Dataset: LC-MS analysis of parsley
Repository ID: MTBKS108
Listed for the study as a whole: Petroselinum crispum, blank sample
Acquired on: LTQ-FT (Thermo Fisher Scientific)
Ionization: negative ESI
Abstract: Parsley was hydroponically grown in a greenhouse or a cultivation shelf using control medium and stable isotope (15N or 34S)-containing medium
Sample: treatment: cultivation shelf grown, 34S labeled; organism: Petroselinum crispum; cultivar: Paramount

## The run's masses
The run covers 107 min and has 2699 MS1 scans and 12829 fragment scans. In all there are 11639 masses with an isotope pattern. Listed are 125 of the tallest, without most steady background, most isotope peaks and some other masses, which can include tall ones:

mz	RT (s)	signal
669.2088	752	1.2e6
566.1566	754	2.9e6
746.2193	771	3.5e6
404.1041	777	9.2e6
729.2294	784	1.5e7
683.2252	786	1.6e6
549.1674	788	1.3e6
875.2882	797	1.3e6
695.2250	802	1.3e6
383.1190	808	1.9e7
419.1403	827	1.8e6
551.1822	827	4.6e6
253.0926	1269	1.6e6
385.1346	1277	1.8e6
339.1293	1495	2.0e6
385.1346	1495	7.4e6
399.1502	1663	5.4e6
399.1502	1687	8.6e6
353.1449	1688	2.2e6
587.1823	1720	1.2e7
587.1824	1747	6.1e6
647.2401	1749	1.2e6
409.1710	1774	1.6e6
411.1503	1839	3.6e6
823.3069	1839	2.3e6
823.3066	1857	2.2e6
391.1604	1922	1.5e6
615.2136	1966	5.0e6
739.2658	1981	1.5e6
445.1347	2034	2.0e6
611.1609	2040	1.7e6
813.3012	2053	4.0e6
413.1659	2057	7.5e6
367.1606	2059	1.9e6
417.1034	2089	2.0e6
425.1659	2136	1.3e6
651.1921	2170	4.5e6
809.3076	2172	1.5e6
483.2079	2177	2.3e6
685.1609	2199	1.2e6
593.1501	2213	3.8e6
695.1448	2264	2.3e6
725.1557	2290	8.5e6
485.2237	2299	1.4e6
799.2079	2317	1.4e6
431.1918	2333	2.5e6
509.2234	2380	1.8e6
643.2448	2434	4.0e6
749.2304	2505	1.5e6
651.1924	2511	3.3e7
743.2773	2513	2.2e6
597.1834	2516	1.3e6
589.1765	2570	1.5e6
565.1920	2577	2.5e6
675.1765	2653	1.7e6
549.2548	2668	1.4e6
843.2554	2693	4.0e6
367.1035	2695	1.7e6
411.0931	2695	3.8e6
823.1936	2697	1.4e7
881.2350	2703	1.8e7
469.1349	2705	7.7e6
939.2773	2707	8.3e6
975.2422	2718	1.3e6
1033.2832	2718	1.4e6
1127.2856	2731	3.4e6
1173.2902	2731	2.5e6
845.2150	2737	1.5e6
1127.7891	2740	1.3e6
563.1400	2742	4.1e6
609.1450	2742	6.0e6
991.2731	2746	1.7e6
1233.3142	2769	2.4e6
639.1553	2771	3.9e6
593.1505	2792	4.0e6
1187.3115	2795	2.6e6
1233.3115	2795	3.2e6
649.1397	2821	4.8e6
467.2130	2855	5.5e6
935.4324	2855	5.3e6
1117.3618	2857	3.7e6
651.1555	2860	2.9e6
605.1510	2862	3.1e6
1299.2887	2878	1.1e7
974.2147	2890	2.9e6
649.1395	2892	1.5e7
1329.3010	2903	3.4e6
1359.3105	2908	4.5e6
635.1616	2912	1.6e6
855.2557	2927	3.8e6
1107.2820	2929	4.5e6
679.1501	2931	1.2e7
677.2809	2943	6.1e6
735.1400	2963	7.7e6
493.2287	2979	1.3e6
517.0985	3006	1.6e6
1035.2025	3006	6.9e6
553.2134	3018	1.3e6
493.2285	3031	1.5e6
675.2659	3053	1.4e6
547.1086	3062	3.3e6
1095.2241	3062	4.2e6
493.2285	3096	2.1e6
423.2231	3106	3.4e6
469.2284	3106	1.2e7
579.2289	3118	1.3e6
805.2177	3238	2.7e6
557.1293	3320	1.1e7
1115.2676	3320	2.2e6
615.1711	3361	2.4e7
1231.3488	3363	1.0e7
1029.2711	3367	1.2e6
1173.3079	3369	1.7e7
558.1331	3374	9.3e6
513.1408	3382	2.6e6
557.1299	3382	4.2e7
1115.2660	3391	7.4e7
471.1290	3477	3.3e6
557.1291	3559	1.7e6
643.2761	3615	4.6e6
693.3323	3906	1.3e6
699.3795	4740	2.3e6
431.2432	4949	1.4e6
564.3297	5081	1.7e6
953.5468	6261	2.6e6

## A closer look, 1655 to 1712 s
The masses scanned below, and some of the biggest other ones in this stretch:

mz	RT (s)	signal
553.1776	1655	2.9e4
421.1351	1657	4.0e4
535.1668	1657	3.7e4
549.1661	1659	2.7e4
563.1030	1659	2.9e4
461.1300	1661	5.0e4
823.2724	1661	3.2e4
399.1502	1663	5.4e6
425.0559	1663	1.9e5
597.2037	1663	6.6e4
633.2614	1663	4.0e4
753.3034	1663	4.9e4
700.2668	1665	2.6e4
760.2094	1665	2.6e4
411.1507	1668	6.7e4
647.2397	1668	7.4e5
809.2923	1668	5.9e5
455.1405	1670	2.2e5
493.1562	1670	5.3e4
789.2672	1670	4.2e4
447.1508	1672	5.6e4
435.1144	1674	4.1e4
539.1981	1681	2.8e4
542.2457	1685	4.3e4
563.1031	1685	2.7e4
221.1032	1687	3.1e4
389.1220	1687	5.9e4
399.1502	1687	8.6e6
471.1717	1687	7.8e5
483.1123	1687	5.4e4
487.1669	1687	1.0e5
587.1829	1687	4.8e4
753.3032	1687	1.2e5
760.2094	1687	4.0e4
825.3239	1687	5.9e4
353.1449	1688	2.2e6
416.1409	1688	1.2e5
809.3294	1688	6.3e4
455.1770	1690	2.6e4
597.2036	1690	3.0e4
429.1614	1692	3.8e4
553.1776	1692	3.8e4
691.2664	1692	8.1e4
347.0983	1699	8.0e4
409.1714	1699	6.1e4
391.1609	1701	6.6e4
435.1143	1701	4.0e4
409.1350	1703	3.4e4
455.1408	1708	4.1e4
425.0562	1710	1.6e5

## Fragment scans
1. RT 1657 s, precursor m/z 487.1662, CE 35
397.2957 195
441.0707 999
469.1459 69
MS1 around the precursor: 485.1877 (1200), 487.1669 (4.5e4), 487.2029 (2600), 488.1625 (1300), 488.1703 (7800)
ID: Best ion formula, uncertain: C18H31O15-. This scan alone may not settle the call. Much of the strong signal is not assigned to this ion.

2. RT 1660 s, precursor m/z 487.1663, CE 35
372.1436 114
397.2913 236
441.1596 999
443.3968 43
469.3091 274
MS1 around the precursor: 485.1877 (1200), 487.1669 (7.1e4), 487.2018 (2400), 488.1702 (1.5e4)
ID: Best ion formula, uncertain: C18H31O15-. Estimated probability 0.75.
Peak assignments:
m/z 372.1436 C17H24O9-•
m/z 441.1596 C17H29O13-

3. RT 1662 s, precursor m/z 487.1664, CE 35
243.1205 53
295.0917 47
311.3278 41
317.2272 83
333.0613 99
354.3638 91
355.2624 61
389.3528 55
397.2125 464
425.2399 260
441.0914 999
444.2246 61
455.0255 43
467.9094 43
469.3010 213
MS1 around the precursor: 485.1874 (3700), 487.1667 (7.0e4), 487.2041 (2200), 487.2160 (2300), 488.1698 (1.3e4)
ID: Best ion formula, uncertain: C18H31O15-. Much of the strong signal is not assigned to this ion.

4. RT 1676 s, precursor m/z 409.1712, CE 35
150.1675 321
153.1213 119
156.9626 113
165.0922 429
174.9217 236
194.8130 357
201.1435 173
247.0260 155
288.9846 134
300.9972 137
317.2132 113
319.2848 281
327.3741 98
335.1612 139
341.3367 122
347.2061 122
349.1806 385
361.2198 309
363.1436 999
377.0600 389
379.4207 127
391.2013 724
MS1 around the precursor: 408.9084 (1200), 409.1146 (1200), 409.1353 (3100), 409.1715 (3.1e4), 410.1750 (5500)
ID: Best ion formula, uncertain: C17H29O11-. Much of the strong signal is not assigned to this ion.

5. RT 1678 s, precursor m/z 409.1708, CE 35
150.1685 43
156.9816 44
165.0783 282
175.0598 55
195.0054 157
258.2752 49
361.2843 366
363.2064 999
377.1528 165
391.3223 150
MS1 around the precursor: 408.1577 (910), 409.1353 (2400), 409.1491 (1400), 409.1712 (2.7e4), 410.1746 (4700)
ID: Composition C17H29O11-; not identified further. This scan alone may not settle the call. Much of the strong signal is not assigned to this ion.

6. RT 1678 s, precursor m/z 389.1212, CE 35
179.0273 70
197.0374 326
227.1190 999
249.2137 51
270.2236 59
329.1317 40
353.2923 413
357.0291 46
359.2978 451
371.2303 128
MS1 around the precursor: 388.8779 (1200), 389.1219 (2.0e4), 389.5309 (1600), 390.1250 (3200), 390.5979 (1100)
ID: Best ion formula, uncertain: C14H26ClO10-. This ion alone may not settle the call.

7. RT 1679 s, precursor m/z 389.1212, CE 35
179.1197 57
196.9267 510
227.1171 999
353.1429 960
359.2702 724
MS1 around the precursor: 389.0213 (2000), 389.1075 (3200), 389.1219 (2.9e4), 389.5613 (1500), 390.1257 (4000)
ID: Best ion formula, uncertain: C14H26ClO10-. This ion alone may not settle the call. Much of the strong signal is not assigned to this ion.

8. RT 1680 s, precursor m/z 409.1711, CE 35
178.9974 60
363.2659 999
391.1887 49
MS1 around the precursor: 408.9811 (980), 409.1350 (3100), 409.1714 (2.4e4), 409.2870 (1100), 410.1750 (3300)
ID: Composition C17H29O11-; not identified further. This scan alone may not settle the call. Much of the strong signal is not assigned to this ion.

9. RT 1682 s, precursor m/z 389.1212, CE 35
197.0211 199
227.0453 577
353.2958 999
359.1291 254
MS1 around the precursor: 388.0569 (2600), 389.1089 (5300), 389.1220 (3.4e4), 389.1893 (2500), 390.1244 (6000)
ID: Best ion formula, uncertain: C14H26ClO10-. This ion alone may not settle the call. Much of the strong signal is not assigned to this ion.

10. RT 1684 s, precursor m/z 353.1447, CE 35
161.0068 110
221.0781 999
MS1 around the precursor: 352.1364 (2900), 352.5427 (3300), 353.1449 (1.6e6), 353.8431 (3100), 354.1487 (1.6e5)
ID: Comes out with scan 6, and the two masses fit one molecule, C14H26O10, as [M+Cl]- there and [M-H]- here. The ion is then C14H25O10-.

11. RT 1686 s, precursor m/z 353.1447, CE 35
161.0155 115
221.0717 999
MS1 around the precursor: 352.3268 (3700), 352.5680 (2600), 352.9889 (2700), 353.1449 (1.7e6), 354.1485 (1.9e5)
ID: Elutes with scan 6, and the two masses fit one molecule, C14H26O10, as [M+Cl]- there and [M-H]- here. The ion is then C14H25O10-.

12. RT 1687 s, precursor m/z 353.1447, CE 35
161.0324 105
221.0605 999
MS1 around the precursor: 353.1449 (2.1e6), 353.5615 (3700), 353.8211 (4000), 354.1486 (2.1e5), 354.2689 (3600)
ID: Appears at about the same time as scan 6, and the two masses fit one molecule, C14H26O10, as [M+Cl]- there and [M-H]- here. That would make the ion C14H25O10-.

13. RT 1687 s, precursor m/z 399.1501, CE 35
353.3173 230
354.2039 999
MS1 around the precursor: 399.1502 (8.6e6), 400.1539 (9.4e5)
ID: Elutes with scan 6, and the two masses fit one molecule, C14H26O10, as [M+Cl]- there and [M+HCOO]- here. So this ion is probably C15H27O12-.

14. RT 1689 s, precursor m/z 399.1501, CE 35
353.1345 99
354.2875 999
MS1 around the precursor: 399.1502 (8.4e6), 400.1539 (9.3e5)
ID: Comes out with scan 6, and together they fit one molecule, C14H26O10, as [M+Cl]- there and [M+HCOO]- here. That would make the ion C15H27O12-.

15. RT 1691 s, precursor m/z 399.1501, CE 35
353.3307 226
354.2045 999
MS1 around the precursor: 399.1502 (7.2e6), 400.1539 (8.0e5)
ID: This mass peaks at the same time as that of scan 6, and the two masses fit one molecule, C14H26O10, as [M+Cl]- there and [M+HCOO]- here. The ion is then C15H27O12-.

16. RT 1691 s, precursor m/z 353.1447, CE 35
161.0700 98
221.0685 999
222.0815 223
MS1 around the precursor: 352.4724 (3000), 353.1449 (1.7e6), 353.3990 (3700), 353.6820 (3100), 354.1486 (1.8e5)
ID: This mass peaks at the same time as that of scan 6, and together they fit one molecule, C14H26O10, as [M+Cl]- there and [M-H]- here. That would make the ion C14H25O10-.

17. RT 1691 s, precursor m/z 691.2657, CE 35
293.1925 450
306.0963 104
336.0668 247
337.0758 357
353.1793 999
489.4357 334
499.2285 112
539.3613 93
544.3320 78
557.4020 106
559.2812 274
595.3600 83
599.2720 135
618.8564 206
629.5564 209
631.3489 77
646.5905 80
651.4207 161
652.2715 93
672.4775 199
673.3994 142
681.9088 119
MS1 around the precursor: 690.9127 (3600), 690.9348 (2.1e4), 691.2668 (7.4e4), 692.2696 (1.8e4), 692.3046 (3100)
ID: Formula candidates: C32H43N4O11S-, score 0.09.

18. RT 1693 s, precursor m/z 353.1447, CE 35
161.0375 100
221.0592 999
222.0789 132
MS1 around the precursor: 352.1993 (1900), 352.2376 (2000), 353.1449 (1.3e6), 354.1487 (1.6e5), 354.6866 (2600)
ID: This mass peaks at the same time as that of scan 6, and the two masses fit one molecule, C14H26O10, as [M+Cl]- there and [M-H]- here. That would make the ion C14H25O10-.

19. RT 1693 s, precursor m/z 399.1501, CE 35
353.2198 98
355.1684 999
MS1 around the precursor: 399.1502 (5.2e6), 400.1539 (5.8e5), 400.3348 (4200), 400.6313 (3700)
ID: This mass peaks at the same time as that of scan 6, and together they fit one molecule, C14H26O10, as [M+Cl]- there and [M+HCOO]- here. That would make the ion C15H27O12-.

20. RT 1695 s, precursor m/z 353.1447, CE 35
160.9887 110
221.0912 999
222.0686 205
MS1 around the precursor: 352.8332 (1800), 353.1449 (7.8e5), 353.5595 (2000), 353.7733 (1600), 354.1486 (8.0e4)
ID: This mass peaks at the same time as that of scan 6, and the two masses fit one molecule, C14H26O10, as [M+Cl]- there and [M-H]- here. So this ion is probably C14H25O10-.

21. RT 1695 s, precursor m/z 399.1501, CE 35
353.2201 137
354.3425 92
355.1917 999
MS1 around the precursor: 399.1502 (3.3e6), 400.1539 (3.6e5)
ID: This mass peaks at the same time as that of scan 6, and together they fit one molecule, C14H26O10, as [M+Cl]- there and [M+HCOO]- here. The ion is then C15H27O12-.

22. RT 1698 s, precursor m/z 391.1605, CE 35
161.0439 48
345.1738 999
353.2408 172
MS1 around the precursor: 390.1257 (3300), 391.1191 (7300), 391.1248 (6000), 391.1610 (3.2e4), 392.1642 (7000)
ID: Composition C17H27O10-; not identified further. This ion alone may not settle the call. Much of the strong signal is not assigned to this ion.

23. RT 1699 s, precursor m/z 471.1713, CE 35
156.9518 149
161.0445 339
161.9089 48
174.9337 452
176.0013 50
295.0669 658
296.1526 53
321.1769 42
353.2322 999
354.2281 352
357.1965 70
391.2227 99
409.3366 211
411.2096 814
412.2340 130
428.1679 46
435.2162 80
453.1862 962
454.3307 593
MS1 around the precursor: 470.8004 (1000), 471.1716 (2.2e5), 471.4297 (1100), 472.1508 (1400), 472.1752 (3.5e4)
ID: Best ion formula, uncertain: C18H31O14-. Much of the strong signal is not assigned to this ion.

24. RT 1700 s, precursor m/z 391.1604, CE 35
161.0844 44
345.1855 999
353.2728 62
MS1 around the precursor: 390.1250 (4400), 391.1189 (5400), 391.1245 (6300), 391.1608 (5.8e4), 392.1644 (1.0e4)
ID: Best ion formula, uncertain: C17H27O10-. This ion alone may not settle the call. Much of the strong signal is not assigned to this ion.

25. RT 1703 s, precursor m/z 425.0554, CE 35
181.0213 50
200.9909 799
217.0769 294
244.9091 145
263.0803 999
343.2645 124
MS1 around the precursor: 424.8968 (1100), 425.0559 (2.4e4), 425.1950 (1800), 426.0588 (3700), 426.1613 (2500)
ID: Formula candidates: C19H13N4O6S-, score 0.20.

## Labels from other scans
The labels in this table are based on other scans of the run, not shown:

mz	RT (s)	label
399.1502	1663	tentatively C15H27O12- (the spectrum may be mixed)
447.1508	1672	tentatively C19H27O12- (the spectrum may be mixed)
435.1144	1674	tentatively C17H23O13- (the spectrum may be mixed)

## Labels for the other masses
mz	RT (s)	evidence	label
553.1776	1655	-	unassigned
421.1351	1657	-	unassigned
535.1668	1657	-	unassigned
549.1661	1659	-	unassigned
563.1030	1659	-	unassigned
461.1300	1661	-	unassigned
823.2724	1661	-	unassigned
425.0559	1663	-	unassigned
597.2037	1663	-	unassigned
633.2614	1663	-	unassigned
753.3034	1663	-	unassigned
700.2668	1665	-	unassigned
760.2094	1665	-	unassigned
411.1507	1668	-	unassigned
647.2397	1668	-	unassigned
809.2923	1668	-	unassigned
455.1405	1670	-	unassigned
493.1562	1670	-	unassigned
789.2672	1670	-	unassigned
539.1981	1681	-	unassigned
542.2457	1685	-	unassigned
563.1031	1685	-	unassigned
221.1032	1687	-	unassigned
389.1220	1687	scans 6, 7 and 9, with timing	probably [M+Cl]- of the molecule that gives 399.1502 (tentatively C14H26O10)
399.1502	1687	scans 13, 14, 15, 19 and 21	tentatively C15H27O12- (the spectrum may be mixed), which with 353.1449, 389.1220 and 416.1409 fits [M+HCOO]- of C14H26O10
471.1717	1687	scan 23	tentatively C18H31O14- (the spectrum may be mixed)
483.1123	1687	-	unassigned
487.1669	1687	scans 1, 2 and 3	tentatively C18H31O15- (the spectrum may be mixed)
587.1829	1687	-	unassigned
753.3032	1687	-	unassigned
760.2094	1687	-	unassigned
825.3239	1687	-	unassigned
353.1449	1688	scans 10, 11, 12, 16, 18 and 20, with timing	probably [M-H]- of the molecule that gives 399.1502 (tentatively C14H26O10)
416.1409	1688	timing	probably [M+NO3]- of the molecule that gives 399.1502 (tentatively C14H26O10)
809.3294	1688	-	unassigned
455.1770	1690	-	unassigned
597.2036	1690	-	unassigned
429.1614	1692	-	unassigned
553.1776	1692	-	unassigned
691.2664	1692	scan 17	unassigned
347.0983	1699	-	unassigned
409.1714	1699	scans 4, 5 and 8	tentatively C17H29O11- (the spectrum may be mixed)
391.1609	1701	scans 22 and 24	probably C17H27O10- (the spectrum may be mixed)
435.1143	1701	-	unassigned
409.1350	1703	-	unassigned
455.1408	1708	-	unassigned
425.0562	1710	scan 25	unassigned

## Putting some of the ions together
- At 1687 s, 4 masses probably come from one molecule, C14H26O10: 399.1502 [M+HCOO]-, 353.1449 [M-H]-, 389.1220 [M+Cl]- and 416.1409 [M+NO3]-.